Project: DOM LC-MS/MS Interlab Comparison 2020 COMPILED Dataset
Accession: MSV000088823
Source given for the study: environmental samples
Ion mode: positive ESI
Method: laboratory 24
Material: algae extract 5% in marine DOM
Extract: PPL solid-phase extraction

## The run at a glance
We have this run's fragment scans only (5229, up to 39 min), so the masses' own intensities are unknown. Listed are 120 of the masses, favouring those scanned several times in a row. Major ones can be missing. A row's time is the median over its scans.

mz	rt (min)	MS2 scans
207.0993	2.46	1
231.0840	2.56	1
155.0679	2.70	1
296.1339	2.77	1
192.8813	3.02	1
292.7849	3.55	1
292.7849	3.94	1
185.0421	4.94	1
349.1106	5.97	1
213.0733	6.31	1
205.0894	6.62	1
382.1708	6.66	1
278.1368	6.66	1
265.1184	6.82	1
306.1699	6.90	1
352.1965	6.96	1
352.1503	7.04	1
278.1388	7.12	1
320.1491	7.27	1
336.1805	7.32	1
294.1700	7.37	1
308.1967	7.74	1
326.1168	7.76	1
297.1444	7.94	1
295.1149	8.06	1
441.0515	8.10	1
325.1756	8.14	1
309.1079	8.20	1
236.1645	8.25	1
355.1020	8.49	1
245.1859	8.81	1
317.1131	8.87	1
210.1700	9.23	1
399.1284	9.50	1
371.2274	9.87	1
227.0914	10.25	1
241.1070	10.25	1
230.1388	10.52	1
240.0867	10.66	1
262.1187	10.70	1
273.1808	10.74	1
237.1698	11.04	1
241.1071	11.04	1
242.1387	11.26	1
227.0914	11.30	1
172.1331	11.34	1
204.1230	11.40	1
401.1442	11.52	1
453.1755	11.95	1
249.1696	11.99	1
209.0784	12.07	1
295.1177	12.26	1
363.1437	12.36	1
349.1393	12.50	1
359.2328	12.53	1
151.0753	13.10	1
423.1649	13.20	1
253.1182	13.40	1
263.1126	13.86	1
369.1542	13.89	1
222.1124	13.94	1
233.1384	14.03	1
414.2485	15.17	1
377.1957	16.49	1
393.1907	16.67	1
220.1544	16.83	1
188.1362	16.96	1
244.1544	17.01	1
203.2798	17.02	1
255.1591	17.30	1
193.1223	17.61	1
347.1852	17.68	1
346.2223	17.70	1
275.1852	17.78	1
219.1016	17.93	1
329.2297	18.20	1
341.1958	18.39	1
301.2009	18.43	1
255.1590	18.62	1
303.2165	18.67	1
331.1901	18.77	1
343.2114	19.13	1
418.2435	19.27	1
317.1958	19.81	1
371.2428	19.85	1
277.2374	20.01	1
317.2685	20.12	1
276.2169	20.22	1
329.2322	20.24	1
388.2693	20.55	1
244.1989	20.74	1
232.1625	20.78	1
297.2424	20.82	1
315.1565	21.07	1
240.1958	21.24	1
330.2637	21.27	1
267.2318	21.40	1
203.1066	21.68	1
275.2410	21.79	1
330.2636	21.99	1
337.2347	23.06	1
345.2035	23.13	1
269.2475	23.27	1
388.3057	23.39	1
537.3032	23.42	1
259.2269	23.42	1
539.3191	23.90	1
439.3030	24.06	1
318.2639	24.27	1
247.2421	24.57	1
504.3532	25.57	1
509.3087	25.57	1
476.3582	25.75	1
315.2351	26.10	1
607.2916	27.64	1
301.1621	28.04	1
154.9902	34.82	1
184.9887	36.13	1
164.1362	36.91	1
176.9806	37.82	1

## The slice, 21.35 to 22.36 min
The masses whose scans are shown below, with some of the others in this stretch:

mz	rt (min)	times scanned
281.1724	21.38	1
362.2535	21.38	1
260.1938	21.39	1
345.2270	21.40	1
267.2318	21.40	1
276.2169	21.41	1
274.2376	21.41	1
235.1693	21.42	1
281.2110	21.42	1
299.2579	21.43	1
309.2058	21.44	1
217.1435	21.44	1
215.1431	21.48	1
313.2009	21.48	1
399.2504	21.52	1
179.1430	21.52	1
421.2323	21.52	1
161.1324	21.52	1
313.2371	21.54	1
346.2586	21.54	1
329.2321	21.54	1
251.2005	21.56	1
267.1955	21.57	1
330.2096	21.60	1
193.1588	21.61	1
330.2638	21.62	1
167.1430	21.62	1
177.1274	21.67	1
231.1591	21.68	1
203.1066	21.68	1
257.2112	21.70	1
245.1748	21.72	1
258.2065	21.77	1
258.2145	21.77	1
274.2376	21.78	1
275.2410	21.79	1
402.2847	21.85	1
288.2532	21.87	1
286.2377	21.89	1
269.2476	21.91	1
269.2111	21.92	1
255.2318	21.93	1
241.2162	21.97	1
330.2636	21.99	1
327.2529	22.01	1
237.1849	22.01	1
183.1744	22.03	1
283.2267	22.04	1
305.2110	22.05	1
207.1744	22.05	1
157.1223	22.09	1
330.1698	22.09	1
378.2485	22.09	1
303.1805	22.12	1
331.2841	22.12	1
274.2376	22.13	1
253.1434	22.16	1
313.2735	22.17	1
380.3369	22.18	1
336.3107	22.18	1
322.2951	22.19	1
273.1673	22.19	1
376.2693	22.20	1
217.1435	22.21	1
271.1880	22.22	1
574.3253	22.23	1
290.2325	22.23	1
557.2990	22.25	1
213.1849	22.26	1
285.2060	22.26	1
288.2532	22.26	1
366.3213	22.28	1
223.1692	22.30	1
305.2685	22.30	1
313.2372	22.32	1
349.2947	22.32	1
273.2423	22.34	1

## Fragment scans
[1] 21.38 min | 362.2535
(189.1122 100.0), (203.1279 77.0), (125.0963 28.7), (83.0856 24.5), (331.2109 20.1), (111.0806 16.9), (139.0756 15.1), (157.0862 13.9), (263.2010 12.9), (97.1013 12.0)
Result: The ion is C18H36NO6+. Likely class: Fatty Acyls.
Peak assignments:
- m/z 83.0856 C6H11+
- m/z 97.1013 C7H13+
- m/z 111.0806 C7H11O+
- m/z 125.0963 C8H13O+
- m/z 139.0756 C8H11O2+
- m/z 157.0862 C8H13O3+
- m/z 189.1122 C9H17O4+
- m/z 203.1279 C10H19O4+
- m/z 263.2010 C17H27O2+
- m/z 331.2109 C17H31O6+ (loss of CH5N)

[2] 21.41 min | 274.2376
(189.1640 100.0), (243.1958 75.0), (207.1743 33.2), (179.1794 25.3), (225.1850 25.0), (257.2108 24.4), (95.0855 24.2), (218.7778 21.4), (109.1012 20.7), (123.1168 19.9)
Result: The ion is C15H32NO3+. Likely class: Fatty Acyls.
Peak assignments:
- m/z 95.0855 C7H11+
- m/z 109.1012 C8H13+
- m/z 123.1168 C9H15+
- m/z 179.1794 C13H23+
- m/z 189.1640 C14H21+
- m/z 207.1743 C14H23O+
- m/z 225.1850 C14H25O2+
- m/z 243.1958 C14H27O3+ (loss of CH5N)
- m/z 257.2108 C15H29O3+ (loss of NH3)

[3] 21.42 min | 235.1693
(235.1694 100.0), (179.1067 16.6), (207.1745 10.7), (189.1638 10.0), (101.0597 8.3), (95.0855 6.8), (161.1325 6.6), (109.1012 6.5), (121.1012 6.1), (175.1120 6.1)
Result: The ion is C15H23O2+.
Peak assignments:
- m/z 95.0855 C7H11+
- m/z 101.0597 C5H9O2+
- m/z 109.1012 C8H13+
- m/z 121.1012 C9H13+
- m/z 161.1325 C12H17+ (loss of C3H6O2)
- m/z 175.1120 C12H15O+ (loss of C3H8O)
- m/z 179.1067 C11H15O2+ (loss of C4H8)
- m/z 189.1638 C14H21+ (loss of CH2O2)
- m/z 207.1745 C14H23O+ (loss of CO)
- m/z 235.1694 C15H23O2+ (precursor)

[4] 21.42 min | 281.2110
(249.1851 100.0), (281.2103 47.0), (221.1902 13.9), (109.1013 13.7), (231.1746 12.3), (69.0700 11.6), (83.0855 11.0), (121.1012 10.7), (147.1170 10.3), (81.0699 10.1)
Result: The ion is C17H29O3+.
Peak assignments:
- m/z 69.0700 C5H9+
- m/z 81.0699 C6H9+
- m/z 83.0855 C6H11+
- m/z 109.1013 C8H13+
- m/z 121.1012 C9H13+
- m/z 147.1170 C11H15+
- m/z 221.1902 C15H25O+ (loss of C2H4O2)
- m/z 231.1746 C16H23O+
- m/z 249.1851 C16H25O2+ (loss of CH4O)
- m/z 281.2103 C17H29O3+ (precursor)

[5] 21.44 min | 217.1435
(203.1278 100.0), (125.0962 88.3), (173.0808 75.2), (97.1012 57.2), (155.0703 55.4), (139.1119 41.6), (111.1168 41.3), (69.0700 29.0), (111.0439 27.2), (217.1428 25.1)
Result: Ion C11H21O4+, likely [M+H]+ of C11H20O4; structure open.
Peak assignments:
- m/z 69.0700 C5H9+
- m/z 97.1012 C7H13+
- m/z 111.0439 C6H7O2+
- m/z 111.1168 C8H15+
- m/z 125.0962 C8H13O+ (loss of C3H8O3)
- m/z 139.1119 C9H15O+ (loss of C2H6O3)
- m/z 155.0703 C8H11O3+
- m/z 173.0808 C8H13O4+ (loss of C3H8)
- m/z 203.1278 C10H19O4+ (loss of CH2)
- m/z 217.1428 C11H21O4+ (precursor)

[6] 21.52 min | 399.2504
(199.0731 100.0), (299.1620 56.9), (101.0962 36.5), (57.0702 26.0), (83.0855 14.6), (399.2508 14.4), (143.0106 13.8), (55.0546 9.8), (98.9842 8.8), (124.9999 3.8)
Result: Best structure, with high confidence: Tri(butoxyethyl)phosphate, CCCCOCCOP(=O)(OCCOCCCC)OCCOCCCC (C18H39O7P, [M+H]+). Likely class: Organic phosphoric acids and derivatives.
Peak assignments:
- m/z 55.0546 C4H7+
- m/z 57.0702 C4H9+ (*CCCC)
- m/z 83.0855 C6H11+
- m/z 98.9842 H4O4P+
- m/z 101.0962 C6H13O+ (*CCOCCCC)
- m/z 143.0106 C2H8O5P+
- m/z 199.0731 C6H16O5P+
- m/z 299.1620 C12H28O6P+ (*OP(=O)(OCCOCCCC)OCCOCCCC)
- m/z 399.2508 C18H40O7P+ (precursor)
Candidates for C18H39O7P [M+H]+, with the chance of each:
- Tri(butoxyethyl)phosphate, CCCCOCCOP(=O)(OCCOCCCC)OCCOCCCC, p=97%
- none of these, p=3%

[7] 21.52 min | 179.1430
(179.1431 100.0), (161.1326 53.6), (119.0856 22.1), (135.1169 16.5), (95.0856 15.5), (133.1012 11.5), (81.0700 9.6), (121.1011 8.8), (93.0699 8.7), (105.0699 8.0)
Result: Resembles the [M+H-2H2O]+ spectrum of 10-Hydroxydecanoic acid (O=C(O)CCCCCCCCCO, m/z 153.1274); the precursor differs by +C2H2. That gives C12H19O+. Probably C2H2 more (two carbons and a double bond); the site is not known. The scaffold is a hypothesis.
Peak assignments:
- m/z 81.0700 C6H9+ (loss of C6H10O)
- m/z 93.0699 C7H9+ (loss of C5H10O)
- m/z 95.0856 C7H11+ (loss of C5H8O)
- m/z 105.0699 C8H9+ (loss of C4H10O)
- m/z 119.0856 C9H11+ (loss of C3H8O)
- m/z 121.1011 C9H13+ (loss of C3H6O)
- m/z 133.1012 C10H13+ (loss of C2H6O)
- m/z 135.1169 C10H15+ (loss of C2H4O)
- m/z 161.1326 C12H17+ (loss of H2O)
- m/z 179.1431 C12H19O+ (precursor)

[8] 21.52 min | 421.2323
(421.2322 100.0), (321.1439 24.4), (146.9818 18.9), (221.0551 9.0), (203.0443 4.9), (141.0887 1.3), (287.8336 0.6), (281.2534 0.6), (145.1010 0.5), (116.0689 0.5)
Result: Comes out with scan 6, and together they fit one molecule, C18H39O7P, as [M+H]+ there and [M+Na]+ here. That would make the ion C18H39NaO7P+.
Peak assignments:
- m/z 141.0887 C6H14NaO2+
- m/z 146.9818 C2H5NaO4P+
- m/z 203.0443 C6H13NaO4P+
- m/z 221.0551 C6H15NaO5P+
- m/z 321.1439 C12H27NaO6P+
- m/z 421.2322 C18H39NaO7P+ (precursor)
Candidates for C18H39O7P [M+Na]+, with the chance of each:
- Tri(butoxyethyl)phosphate, CCCCOCCOP(=O)(OCCOCCCC)OCCOCCCC, p=17%
- none of these, p=83%

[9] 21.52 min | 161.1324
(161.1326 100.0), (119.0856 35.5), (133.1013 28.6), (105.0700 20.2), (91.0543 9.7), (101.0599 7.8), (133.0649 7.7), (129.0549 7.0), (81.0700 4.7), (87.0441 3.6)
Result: The ion is C12H17+.
Peak assignments:
- m/z 81.0700 C6H9+ (loss of C6H8)
- m/z 91.0543 C7H7+ (loss of C5H10)
- m/z 105.0700 C8H9+ (loss of C4H8)
- m/z 119.0856 C9H11+ (loss of C3H6)
- m/z 133.1013 C10H13+ (loss of C2H4)
- m/z 161.1326 C12H17+ (precursor)

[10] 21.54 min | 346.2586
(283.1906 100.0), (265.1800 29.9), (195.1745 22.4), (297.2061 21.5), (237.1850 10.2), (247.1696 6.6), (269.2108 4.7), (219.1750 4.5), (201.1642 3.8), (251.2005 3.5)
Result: The ion is C18H36NO5+.
Peak assignments:
- m/z 195.1745 C13H23O+
- m/z 219.1750 C15H23O+
- m/z 237.1850 C15H25O2+
- m/z 247.1696 C16H23O2+
- m/z 265.1800 C16H25O3+
- m/z 269.2108 C16H29O3+ (loss of C2H7NO2)
- m/z 283.1906 C16H27O4+
- m/z 297.2061 C17H29O4+

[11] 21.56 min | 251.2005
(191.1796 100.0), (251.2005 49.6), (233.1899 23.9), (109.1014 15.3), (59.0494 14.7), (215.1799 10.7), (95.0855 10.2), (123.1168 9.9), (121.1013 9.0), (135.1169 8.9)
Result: Ion C16H27O2+, likely [M+H]+ of C16H26O2; structure open.
Peak assignments:
- m/z 59.0494 C3H7O+
- m/z 95.0855 C7H11+
- m/z 109.1014 C8H13+
- m/z 121.1013 C9H13+
- m/z 123.1168 C9H15+
- m/z 135.1169 C10H15+
- m/z 191.1796 C14H23+ (loss of C2H4O2)
- m/z 215.1799 C16H23+ (loss of 2 H2O)
- m/z 233.1899 C16H25O+ (loss of H2O)
- m/z 251.2005 C16H27O2+ (precursor)

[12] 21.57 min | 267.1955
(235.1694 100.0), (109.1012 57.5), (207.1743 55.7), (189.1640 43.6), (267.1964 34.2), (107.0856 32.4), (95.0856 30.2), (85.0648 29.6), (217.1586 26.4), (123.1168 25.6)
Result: The ion is C16H27O3+.
Peak assignments:
- m/z 85.0648 C5H9O+
- m/z 95.0856 C7H11+
- m/z 107.0856 C8H11+
- m/z 109.1012 C8H13+
- m/z 123.1168 C9H15+
- m/z 189.1640 C14H21+ (loss of C2H6O3)
- m/z 207.1743 C14H23O+ (loss of C2H4O2)
- m/z 217.1586 C15H21O+
- m/z 235.1694 C15H23O2+ (loss of CH4O)
- m/z 267.1964 C16H27O3+ (precursor)
Candidates for C16H26O3 [M+H]+, with the chance of each:
- COC(=O)C=C(C)CCC=C(C)CCC1OC1(C)C, p=8%
- none of these, p=92%

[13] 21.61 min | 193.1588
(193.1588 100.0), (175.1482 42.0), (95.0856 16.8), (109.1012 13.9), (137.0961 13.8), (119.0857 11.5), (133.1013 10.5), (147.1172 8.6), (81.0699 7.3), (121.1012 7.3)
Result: The ion is C13H21O+.
Peak assignments:
- m/z 81.0699 C6H9+
- m/z 95.0856 C7H11+ (loss of C6H10O)
- m/z 109.1012 C8H13+ (loss of C5H8O)
- m/z 119.0857 C9H11+ (loss of C4H10O)
- m/z 121.1012 C9H13+ (loss of C4H8O)
- m/z 133.1013 C10H13+ (loss of C3H8O)
- m/z 137.0961 C9H13O+ (loss of C4H8)
- m/z 147.1172 C11H15+ (loss of C2H6O)
- m/z 175.1482 C13H19+ (loss of H2O)
- m/z 193.1588 C13H21O+ (precursor)

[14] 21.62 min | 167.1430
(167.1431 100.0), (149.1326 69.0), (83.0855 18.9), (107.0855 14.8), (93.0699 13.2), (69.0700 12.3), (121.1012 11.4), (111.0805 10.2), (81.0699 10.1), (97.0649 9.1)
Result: The ion is C11H19O+.
Peak assignments:
- m/z 69.0700 C5H9+ (loss of C6H10O)
- m/z 81.0699 C6H9+ (loss of C5H10O)
- m/z 83.0855 C6H11+ (loss of C5H8O)
- m/z 93.0699 C7H9+ (loss of C4H10O)
- m/z 97.0649 C6H9O+ (loss of C5H10)
- m/z 107.0855 C8H11+ (loss of C3H8O)
- m/z 111.0805 C7H11O+ (loss of C4H8)
- m/z 121.1012 C9H13+ (loss of C2H6O)
- m/z 149.1326 C11H17+ (loss of H2O)
- m/z 167.1431 C11H19O+ (precursor)

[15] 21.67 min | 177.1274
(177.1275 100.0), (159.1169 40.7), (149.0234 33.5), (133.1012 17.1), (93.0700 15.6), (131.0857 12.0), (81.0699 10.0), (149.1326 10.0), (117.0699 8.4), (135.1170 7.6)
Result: The ion is C12H17O+.
Peak assignments:
- m/z 81.0699 C6H9+ (loss of C6H8O)
- m/z 93.0700 C7H9+ (loss of C5H8O)
- m/z 117.0699 C9H9+ (loss of C3H8O)
- m/z 131.0857 C10H11+ (loss of C2H6O)
- m/z 133.1012 C10H13+ (loss of C2H4O)
- m/z 135.1170 C10H15+ (loss of C2H2O)
- m/z 149.1326 C11H17+ (loss of CO)
- m/z 159.1169 C12H15+ (loss of H2O)
- m/z 177.1275 C12H17O+ (precursor)

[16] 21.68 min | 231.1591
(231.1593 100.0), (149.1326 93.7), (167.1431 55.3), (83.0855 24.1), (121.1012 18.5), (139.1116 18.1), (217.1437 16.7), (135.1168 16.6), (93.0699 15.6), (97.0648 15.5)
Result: The ion is C12H23O4+. May be an in-source fragment.
Peak assignments:
- m/z 83.0855 C6H11+
- m/z 93.0699 C7H9+
- m/z 97.0648 C6H9O+
- m/z 121.1012 C9H13+
- m/z 135.1168 C10H15+
- m/z 139.1116 C9H15O+ (loss of C3H8O3)
- m/z 149.1326 C11H17+
- m/z 167.1431 C11H19O+ (loss of CH2O2 + H2O)
- m/z 217.1437 C11H21O4+ (loss of CH2)
- m/z 231.1593 C12H23O4+ (precursor)

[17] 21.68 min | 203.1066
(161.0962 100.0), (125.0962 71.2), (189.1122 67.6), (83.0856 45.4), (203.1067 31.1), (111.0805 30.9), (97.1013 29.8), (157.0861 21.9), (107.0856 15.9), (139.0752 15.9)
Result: The ion is C13H15O2+.
Peak assignments:
- m/z 83.0856 C6H11+
- m/z 107.0856 C8H11+ (loss of C5H4O2)
- m/z 111.0805 C7H11O+ (loss of C6H4O)
- m/z 139.0752 C8H11O2+ (loss of C5H4)
- m/z 161.0962 C11H13O+ (loss of C2H2O)
- m/z 203.1067 C13H15O2+ (precursor)

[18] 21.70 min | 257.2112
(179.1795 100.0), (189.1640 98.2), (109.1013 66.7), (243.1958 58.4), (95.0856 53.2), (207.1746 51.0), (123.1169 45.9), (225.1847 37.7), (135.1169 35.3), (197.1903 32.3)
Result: The ion is C15H29O3+.
Peak assignments:
- m/z 95.0856 C7H11+
- m/z 109.1013 C8H13+
- m/z 123.1169 C9H15+
- m/z 135.1169 C10H15+
- m/z 179.1795 C13H23+ (loss of C2H6O3)
- m/z 189.1640 C14H21+
- m/z 197.1903 C13H25O+ (loss of C2H4O2)
- m/z 207.1746 C14H23O+
- m/z 225.1847 C14H25O2+ (loss of CH4O)
- m/z 243.1958 C14H27O3+ (loss of CH2)

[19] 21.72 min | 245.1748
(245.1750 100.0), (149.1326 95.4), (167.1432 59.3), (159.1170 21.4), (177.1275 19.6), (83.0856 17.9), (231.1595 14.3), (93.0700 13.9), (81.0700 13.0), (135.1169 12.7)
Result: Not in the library, but it fragments like Dodecanedioic acid (O=C(O)CCCCCCCCCCC(=O)O) offset by +14.0157 = +CH2. Formula C13H24O4, [M+H]+. Most simply one more CH2 (methylated form or homolog), position undetermined. The link is tentative.
Peak assignments:
- m/z 81.0700 C6H9+
- m/z 83.0856 C6H11+
- m/z 93.0700 C7H9+
- m/z 135.1169 C10H15+
- m/z 149.1326 C11H17+
- m/z 159.1170 C12H15+
- m/z 167.1432 C11H19O+ (loss of C2H6O3)
- m/z 177.1275 C12H17O+
- m/z 231.1595 C12H23O4+ (loss of CH2)
- m/z 245.1750 C13H25O4+ (precursor)

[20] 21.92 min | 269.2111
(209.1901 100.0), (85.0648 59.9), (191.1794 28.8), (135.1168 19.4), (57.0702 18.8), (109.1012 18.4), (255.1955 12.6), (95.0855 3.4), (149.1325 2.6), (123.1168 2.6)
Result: Ion C16H29O3+, likely [M+H]+ of C16H28O3; structure open.
Peak assignments:
- m/z 57.0702 C4H9+
- m/z 85.0648 C5H9O+
- m/z 109.1012 C8H13+
- m/z 135.1168 C10H15+
- m/z 191.1794 C14H23+ (loss of C2H6O3)
- m/z 209.1901 C14H25O+ (loss of C2H4O2)
- m/z 255.1955 C15H27O3+ (loss of CH2)

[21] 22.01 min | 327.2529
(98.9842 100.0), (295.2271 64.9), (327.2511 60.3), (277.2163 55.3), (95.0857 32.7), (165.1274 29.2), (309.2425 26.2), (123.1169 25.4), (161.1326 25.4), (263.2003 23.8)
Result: Ion formula probably C19H35O4+.
Peak assignments:
- m/z 95.0857 C7H11+
- m/z 123.1169 C9H15+
- m/z 161.1326 C12H17+
- m/z 165.1274 C11H17O+
- m/z 263.2003 C17H27O2+
- m/z 277.2163 C18H29O2+
- m/z 295.2271 C18H31O3+ (loss of CH4O)
- m/z 309.2425 C19H33O3+ (loss of H2O)
- m/z 327.2511 C19H35O4+ (precursor)
Candidates for C19H34O4 [M+H]+, with the chance of each:
- methyl 9,12-dioxooctadecanoate, CCCCCCC(=O)CCC(=O)CCCCCCCC(=O)OC, p=17%
- methyl 11-(5-methyl-7-oxooxepan-2-yl)undecanoate, COC(=O)CCCCCCCCCCC1CCC(C)CC(=O)O1, p=3%
- methyl 8-(5-hexyl-4-oxooxolan-2-yl)octanoate, CCCCCCC1OC(CCCCCCCC(=O)OC)CC1=O, p=3%
- none of these, p=77%

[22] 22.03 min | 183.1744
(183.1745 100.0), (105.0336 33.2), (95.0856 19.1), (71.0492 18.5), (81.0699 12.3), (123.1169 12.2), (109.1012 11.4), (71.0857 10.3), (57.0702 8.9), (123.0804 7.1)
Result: The ion is C12H23O+.
Peak assignments:
- m/z 57.0702 C4H9+
- m/z 71.0492 C4H7O+
- m/z 71.0857 C5H11+
- m/z 81.0699 C6H9+
- m/z 95.0856 C7H11+ (loss of C5H12O)
- m/z 109.1012 C8H13+ (loss of C4H10O)
- m/z 123.1169 C9H15+ (loss of C3H8O)
- m/z 183.1745 C12H23O+ (precursor)

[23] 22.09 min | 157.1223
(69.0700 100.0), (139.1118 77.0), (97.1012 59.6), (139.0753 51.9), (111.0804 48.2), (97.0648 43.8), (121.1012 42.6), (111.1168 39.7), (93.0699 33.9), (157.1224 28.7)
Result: Ion C9H17O2+, likely [M+H]+ of C9H16O2; structure open. Likely class: Lactones.
Peak assignments:
- m/z 69.0700 C5H9+ (loss of C4H8O2)
- m/z 93.0699 C7H9+
- m/z 97.0648 C6H9O+ (loss of C3H8O)
- m/z 97.1012 C7H13+ (loss of C2H4O2)
- m/z 111.0804 C7H11O+ (loss of C2H6O)
- m/z 111.1168 C8H15+ (loss of CH2O2)
- m/z 121.1012 C9H13+ (loss of 2 H2O)
- m/z 139.1118 C9H15O+ (loss of H2O)
- m/z 157.1224 C9H17O2+ (precursor)
Candidates for C9H16O2 [M+H]+, with the chance of each:
- Hept-trans-2-en-1-yl acetate, CCCCC=CCOC(C)=O, p=3%
- hex-2-en-1-yl propanoate, CCCC=CCOC(=O)CC, p=3%
- Delta-nonalactone, CCCCC1CCCC(=O)O1, p=3%
- Allyl hexanoate, C=CCOC(=O)CCCCC, p=3%
- none of these, p=88%

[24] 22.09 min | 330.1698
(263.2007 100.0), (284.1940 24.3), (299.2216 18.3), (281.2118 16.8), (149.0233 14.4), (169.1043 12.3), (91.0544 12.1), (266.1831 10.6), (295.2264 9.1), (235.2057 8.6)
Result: The ion is C19H24NO4+. A better scan would help confirm this. Some main peaks are unassigned, so the spectrum may be mixed.

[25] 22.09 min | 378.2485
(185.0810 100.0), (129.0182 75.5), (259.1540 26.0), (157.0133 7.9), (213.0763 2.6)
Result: Likely Tributyl citrate, CCCCOC(=O)CC(O)(CC(=O)OCCCC)C(=O)OCCCC (C18H32O7, [M+NH4]+). Likely class: Carboxylic acids and derivatives.
Peak assignments:
- m/z 129.0182 C5H5O4+
- m/z 157.0133 C6H5O5+
- m/z 185.0810 C9H13O4+
- m/z 259.1540 C13H23O5+
Candidates for C18H32O7 [M+NH4]+, with the chance of each:
- Tributyl citrate, CCCCOC(=O)CC(O)(CC(=O)OCCCC)C(=O)OCCCC, p=71%
- tris(2-methylpropyl) 2-hydroxypropane-1,2,3-tricarboxylate, CC(C)COC(=O)CC(O)(CC(=O)OCC(C)C)C(=O)OCC(C)C, p=5%
- dibutyl 2-(1-butylperoxyethenyl)-2-hydroxybutanedioate, C=C(OOCCCC)C(O)(CC(=O)OCCCC)C(=O)OCCCC, p=3%
- none of these, p=21%

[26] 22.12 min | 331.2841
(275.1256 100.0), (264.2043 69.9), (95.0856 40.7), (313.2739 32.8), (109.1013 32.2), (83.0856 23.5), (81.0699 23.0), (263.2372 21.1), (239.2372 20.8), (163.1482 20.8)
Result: Ion C19H39O4+, likely [M+H]+ of C19H38O4; structure open.
Peak assignments:
- m/z 81.0699 C6H9+
- m/z 83.0856 C6H11+
- m/z 95.0856 C7H11+
- m/z 109.1013 C8H13+
- m/z 163.1482 C12H19+
- m/z 239.2372 C16H31O+ (loss of C3H8O3)
- m/z 263.2372 C18H31O+
- m/z 313.2739 C19H37O3+ (loss of H2O)

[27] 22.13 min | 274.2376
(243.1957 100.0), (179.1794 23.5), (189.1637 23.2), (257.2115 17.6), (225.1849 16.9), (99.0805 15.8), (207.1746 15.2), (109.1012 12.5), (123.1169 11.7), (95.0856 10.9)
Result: The ion is C15H32NO3+. Likely class: Fatty Acyls.
Peak assignments:
- m/z 95.0856 C7H11+
- m/z 99.0805 C6H11O+
- m/z 109.1012 C8H13+
- m/z 123.1169 C9H15+
- m/z 179.1794 C13H23+
- m/z 189.1637 C14H21+
- m/z 207.1746 C14H23O+
- m/z 225.1849 C14H25O2+
- m/z 243.1957 C14H27O3+ (loss of CH5N)
- m/z 257.2115 C15H29O3+ (loss of NH3)

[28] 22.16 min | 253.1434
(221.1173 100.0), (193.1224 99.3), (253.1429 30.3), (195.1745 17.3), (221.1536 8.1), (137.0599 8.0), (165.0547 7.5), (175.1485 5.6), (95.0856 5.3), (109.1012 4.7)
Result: Ion C14H21O4+, likely [M+H]+ of C14H20O4; structure open.
Peak assignments:
- m/z 95.0856 C7H11+
- m/z 109.1012 C8H13+
- m/z 137.0599 C8H9O2+
- m/z 165.0547 C9H9O3+ (loss of C5H12O)
- m/z 175.1485 C13H19+ (loss of CH2O4)
- m/z 193.1224 C12H17O2+ (loss of C2H4O2)
- m/z 221.1173 C13H17O3+ (loss of CH4O)
- m/z 253.1429 C14H21O4+ (precursor)
Candidates for C14H20O4 [M+H]+, with the chance of each:
- COC(=O)CCC(=O)C1=C(C)C(=O)CCC1(C)C (in silico), p=9%
- COC(=O)C1(C)CC2C(=O)CC1(C)C(=O)C2(C)C, p=7%
- none of these, p=84%

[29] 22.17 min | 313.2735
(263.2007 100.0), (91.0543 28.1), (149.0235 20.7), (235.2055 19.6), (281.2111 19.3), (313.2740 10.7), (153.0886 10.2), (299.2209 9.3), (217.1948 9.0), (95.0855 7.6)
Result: The ion is C19H37O3+. A better scan would help confirm this. Some main peaks are unassigned, so the spectrum may be mixed.

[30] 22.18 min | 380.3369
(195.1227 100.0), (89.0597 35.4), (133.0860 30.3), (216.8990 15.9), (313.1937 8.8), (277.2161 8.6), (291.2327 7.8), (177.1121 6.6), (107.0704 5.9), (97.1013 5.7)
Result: Tentatively 3,6,9,12-Tetraoxatetracosan-1-ol, CCCCCCCCCCCCOCCOCCOCCOCCO or a related isomer (C20H42O5, [M+NH4]+). Likely class: Organooxygen compounds.
Peak assignments:
- m/z 97.1013 C7H13+
- m/z 107.0704 C4H11O3+
- m/z 195.1227 C8H19O5+

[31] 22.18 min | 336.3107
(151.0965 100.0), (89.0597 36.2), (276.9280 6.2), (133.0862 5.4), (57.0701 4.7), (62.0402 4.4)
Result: [M+NH4]+ of C18H38O4; probably Triethylene Glycol Monododecyl Ether, CCCCCCCCCCCCOCCOCCOCCO or a near isomer. Likely class: Organooxygen compounds.
Peak assignments:
- m/z 57.0701 C4H9+
- m/z 151.0965 C6H15O4+

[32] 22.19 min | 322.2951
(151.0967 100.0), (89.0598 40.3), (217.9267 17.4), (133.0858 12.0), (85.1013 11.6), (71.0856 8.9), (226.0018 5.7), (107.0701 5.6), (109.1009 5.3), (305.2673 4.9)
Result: [M+NH4]+ of C17H36O4; probably 2-[2-(2-undecoxyethoxy)ethoxy]ethanol, CCCCCCCCCCCOCCOCCOCCO or a near isomer. Likely class: Organooxygen compounds.
Peak assignments:
- m/z 71.0856 C5H11+
- m/z 85.1013 C6H13+
- m/z 107.0701 C4H11O3+
- m/z 109.1009 C8H13+
- m/z 151.0967 C6H15O4+

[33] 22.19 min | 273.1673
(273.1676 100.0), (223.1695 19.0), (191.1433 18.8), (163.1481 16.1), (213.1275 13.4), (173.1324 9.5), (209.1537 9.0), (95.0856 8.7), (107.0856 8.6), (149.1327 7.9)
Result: Low-mass fragments fit 173.1324 C13H17+, 163.1481 C12H19+, 149.1327 C11H17+, 107.0856 C8H11+, 95.0856 C7H11+. Formula: undetermined. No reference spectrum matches.

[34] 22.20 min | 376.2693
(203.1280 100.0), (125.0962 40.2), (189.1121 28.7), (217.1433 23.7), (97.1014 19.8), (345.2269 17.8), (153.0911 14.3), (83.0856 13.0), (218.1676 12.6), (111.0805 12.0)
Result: Ion C19H38NO6+, likely [M+NH4]+ of C19H34O6; structure open.
Peak assignments:
- m/z 83.0856 C6H11+
- m/z 97.1014 C7H13+
- m/z 111.0805 C7H11O+
- m/z 125.0962 C8H13O+
- m/z 153.0911 C9H13O2+
- m/z 189.1121 C9H17O4+
- m/z 203.1280 C10H19O4+
- m/z 217.1433 C11H21O4+
- m/z 345.2269 C18H33O6+ (loss of CH5N)

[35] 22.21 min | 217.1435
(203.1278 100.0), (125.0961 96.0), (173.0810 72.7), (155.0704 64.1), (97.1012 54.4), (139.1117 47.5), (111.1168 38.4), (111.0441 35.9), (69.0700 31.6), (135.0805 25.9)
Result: The ion is C11H21O4+.
Peak assignments:
- m/z 69.0700 C5H9+
- m/z 97.1012 C7H13+
- m/z 111.0441 C6H7O2+
- m/z 111.1168 C8H15+
- m/z 125.0961 C8H13O+ (loss of C3H8O3)
- m/z 135.0805 C9H11O+
- m/z 139.1117 C9H15O+ (loss of C2H6O3)
- m/z 155.0704 C8H11O3+
- m/z 173.0810 C8H13O4+ (loss of C3H8)
- m/z 203.1278 C10H19O4+ (loss of CH2)

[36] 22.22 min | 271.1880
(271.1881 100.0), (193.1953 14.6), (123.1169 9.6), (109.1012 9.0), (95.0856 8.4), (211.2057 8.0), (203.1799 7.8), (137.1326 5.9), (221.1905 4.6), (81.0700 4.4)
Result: Formula: undetermined. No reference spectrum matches.

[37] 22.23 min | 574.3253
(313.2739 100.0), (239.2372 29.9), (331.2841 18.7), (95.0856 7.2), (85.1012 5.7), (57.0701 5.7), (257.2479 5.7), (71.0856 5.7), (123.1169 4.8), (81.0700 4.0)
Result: A weak lead: SQMG 16:0, C25H48O11S, [M+NH4]+.
Peak assignments:
- m/z 57.0701 C4H9+
- m/z 71.0856 C5H11+
- m/z 85.1012 C6H13+
- m/z 95.0856 C7H11+
- m/z 123.1169 C9H15+
- m/z 239.2372 C16H31O+
- m/z 257.2479 C16H33O2+
- m/z 313.2739 C19H37O3+
- m/z 331.2841 C19H39O4+

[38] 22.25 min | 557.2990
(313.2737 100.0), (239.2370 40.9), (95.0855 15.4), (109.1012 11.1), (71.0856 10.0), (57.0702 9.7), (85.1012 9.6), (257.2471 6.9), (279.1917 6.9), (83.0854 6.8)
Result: Probably SQMG 16:0, C25H48O11S, as [M+H]+.
Peak assignments:
- m/z 57.0702 C4H9+
- m/z 71.0856 C5H11+
- m/z 83.0854 C6H11+
- m/z 85.1012 C6H13+
- m/z 95.0855 C7H11+
- m/z 109.1012 C8H13+
- m/z 239.2370 C16H31O+
- m/z 257.2471 C16H33O2+
- m/z 313.2737 C19H37O3+

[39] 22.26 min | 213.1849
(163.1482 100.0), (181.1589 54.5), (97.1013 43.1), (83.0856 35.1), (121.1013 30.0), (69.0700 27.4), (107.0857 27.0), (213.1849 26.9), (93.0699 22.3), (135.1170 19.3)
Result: The ion is C13H25O2+.
Peak assignments:
- m/z 69.0700 C5H9+
- m/z 83.0856 C6H11+
- m/z 93.0699 C7H9+
- m/z 97.1013 C7H13+
- m/z 107.0857 C8H11+
- m/z 135.1170 C10H15+
- m/z 163.1482 C12H19+
- m/z 181.1589 C12H21O+ (loss of CH4O)
- m/z 213.1849 C13H25O2+ (precursor)

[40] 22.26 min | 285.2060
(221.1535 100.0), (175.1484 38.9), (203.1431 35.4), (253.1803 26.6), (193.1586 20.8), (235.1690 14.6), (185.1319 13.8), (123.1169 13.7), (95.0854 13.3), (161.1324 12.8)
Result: Ion C16H29O4+, likely [M+H]+ of C16H28O4; structure open.
Peak assignments:
- m/z 95.0854 C7H11+
- m/z 123.1169 C9H15+
- m/z 175.1484 C13H19+
- m/z 185.1319 C14H17+
- m/z 193.1586 C13H21O+ (loss of C3H8O3)
- m/z 203.1431 C14H19O+
- m/z 221.1535 C14H21O2+
- m/z 235.1690 C15H23O2+
- m/z 253.1803 C15H25O3+ (loss of CH4O)

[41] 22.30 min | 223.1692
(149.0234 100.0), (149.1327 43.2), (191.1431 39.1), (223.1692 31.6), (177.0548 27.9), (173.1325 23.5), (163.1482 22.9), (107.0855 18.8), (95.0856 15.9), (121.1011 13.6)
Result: The ion is C14H23O2+.
Peak assignments:
- m/z 95.0856 C7H11+
- m/z 107.0855 C8H11+
- m/z 121.1011 C9H13+
- m/z 149.1327 C11H17+ (loss of C3H6O2)
- m/z 163.1482 C12H19+ (loss of C2H4O2)
- m/z 173.1325 C13H17+
- m/z 191.1431 C13H19O+ (loss of CH4O)
- m/z 223.1692 C14H23O2+ (precursor)

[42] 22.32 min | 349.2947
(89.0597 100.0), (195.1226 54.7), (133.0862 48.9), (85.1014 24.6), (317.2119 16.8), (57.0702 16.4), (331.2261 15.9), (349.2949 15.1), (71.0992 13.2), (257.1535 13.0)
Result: Tentatively 2-[2-[2-(2-undecoxyethoxy)ethoxy]ethoxy]ethanol, CCCCCCCCCCCOCCOCCOCCOCCO or a related isomer (C19H40O5, [M+H]+). Likely class: Organooxygen compounds.
Peak assignments:
- m/z 57.0702 C4H9+
- m/z 85.1014 C6H13+
- m/z 195.1226 C8H19O5+
- m/z 349.2949 C19H41O5+ (precursor)

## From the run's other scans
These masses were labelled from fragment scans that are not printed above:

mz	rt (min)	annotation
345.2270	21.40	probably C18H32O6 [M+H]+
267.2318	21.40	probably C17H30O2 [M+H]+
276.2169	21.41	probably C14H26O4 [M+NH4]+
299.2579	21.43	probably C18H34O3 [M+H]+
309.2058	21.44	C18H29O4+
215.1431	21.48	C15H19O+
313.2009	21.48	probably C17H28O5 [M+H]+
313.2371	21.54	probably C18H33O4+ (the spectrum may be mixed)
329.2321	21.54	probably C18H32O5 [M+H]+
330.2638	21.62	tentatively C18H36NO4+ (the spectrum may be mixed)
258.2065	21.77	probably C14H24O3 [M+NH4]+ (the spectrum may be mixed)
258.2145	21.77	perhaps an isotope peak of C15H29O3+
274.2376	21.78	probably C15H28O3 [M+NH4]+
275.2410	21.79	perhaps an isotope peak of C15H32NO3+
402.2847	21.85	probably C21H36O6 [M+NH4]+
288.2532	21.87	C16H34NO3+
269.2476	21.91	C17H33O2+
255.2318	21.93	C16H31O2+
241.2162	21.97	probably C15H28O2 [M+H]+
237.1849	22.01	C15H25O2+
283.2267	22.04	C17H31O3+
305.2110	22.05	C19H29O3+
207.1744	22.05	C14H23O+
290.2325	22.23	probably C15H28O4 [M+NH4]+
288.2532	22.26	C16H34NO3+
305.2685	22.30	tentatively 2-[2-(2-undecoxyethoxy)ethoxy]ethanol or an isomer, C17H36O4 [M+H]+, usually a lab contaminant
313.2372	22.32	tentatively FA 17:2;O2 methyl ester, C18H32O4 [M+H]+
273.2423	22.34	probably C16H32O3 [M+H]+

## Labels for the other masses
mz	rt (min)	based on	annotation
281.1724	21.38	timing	probably [M+Na]+ of the molecule that gives 276.2169 (C14H26O4)
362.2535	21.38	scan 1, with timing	probably [M+NH4]+ of the molecule that gives 345.2270 (C18H32O6)
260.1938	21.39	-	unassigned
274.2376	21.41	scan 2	C15H32NO3+
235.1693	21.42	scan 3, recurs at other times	C15H23O2+ (perhaps background, or a peak's tail)
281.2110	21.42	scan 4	C17H29O3+
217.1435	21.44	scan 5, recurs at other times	probably C11H20O4 [M+H]+ (perhaps background, or a peak's tail)
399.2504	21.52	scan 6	Tri(butoxyethyl)phosphate, C18H39O7P [M+H]+, usually a lab contaminant
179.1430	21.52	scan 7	C12H19O+
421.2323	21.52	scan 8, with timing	probably [M+Na]+ of the molecule that gives 399.2504 (Tri(butoxyethyl)phosphate), usually a lab contaminant
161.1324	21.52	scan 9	C12H17+
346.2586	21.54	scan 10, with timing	probably [M+NH4]+ of the molecule that gives 329.2321 (C18H32O5)
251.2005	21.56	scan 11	probably C16H26O2 [M+H]+
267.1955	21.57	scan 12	C16H27O3+
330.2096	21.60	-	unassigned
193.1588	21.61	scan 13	C13H21O+
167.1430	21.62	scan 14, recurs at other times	C11H19O+ (perhaps background, or a peak's tail)
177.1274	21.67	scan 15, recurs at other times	C12H17O+ (perhaps background, or a peak's tail)
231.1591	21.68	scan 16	C12H23O4+
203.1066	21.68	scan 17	C13H15O2+
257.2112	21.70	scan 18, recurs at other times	C15H29O3+ (perhaps background, or a peak's tail)
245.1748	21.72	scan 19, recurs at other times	probably C13H24O4 [M+H]+ (perhaps background, or a peak's tail)
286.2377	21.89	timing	probably [M+NH4]+ of the molecule that gives 269.2111 (C16H28O3)
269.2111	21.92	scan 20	probably C16H28O3 [M+H]+
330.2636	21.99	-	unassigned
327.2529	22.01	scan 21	tentatively C19H35O4+
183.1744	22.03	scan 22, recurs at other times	C12H23O+ (perhaps background, or a peak's tail)
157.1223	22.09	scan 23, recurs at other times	probably C9H16O2 [M+H]+ (perhaps background, or a peak's tail)
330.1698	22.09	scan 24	probably C19H24NO4+ (the spectrum may be mixed)
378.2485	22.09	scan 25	likely Tributyl citrate, C18H32O7 [M+NH4]+, usually a lab contaminant
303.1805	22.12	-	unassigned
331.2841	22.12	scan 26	probably C19H38O4 [M+H]+
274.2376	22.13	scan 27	C15H32NO3+
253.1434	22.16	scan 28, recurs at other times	probably C14H20O4 [M+H]+ (perhaps background, or a peak's tail)
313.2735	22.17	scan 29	probably C19H37O3+ (the spectrum may be mixed)
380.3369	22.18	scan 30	tentatively 3,6,9,12-Tetraoxatetracosan-1-ol or an isomer, C20H42O5 [M+NH4]+, usually a lab contaminant
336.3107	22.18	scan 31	likely Triethylene Glycol Monododecyl Ether or an isomer, C18H38O4 [M+NH4]+, usually a lab contaminant
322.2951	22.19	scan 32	likely 2-[2-(2-undecoxyethoxy)ethoxy]ethanol or an isomer, C17H36O4 [M+NH4]+, usually a lab contaminant
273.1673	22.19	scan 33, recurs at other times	unassigned (perhaps background, or a peak's tail)
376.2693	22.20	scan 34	probably C19H34O6 [M+NH4]+
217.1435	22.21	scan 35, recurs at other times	C11H21O4+ (perhaps background, or a peak's tail)
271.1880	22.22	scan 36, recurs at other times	unassigned (perhaps background, or a peak's tail)
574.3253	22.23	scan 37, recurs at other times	tentatively SQMG 16:0, C25H48O11S [M+NH4]+ (perhaps background, or a peak's tail)
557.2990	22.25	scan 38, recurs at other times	likely SQMG 16:0, C25H48O11S [M+H]+ (perhaps background, or a peak's tail)
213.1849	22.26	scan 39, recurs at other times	C13H25O2+ (perhaps background, or a peak's tail)
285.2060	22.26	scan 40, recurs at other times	probably C16H28O4 [M+H]+ (perhaps background, or a peak's tail)
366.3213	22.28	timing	probably [M+NH4]+ of the molecule that gives 349.2947 (C19H40O5), usually a lab contaminant
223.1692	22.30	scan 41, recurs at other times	C14H23O2+ (perhaps background, or a peak's tail)
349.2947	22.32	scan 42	tentatively 2-[2-[2-(2-undecoxyethoxy)ethoxy]ethoxy]ethanol or an isomer, C19H40O5 [M+H]+, usually a lab contaminant

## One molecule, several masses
- At 21.40 min, 2 masses probably come from one molecule, C18H32O6: 345.2270 [M+H]+ and 362.2535 [M+NH4]+.
- At 21.41 min, 2 masses probably come from one molecule, C14H26O4: 276.2169 [M+NH4]+ and 281.1724 [M+Na]+.
- At 21.52 min, 2 masses probably come from one molecule, Tri(butoxyethyl)phosphate (C18H39O7P), usually a lab contaminant: 399.2504 [M+H]+ and 421.2323 [M+Na]+.
- At 21.54 min, 2 masses probably come from one molecule, C18H32O5: 329.2321 [M+H]+ and 346.2586 [M+NH4]+.
- At 21.92 min, 2 masses probably come from one molecule, C16H28O3: 269.2111 [M+H]+ and 286.2377 [M+NH4]+.
- At 22.32 min, 2 masses probably come from one molecule, tentatively 2-[2-[2-(2-undecoxyethoxy)ethoxy]ethoxy]ethanol or an isomer (C19H40O5), usually a lab contaminant: 349.2947 [M+H]+ and 366.3213 [M+NH4]+.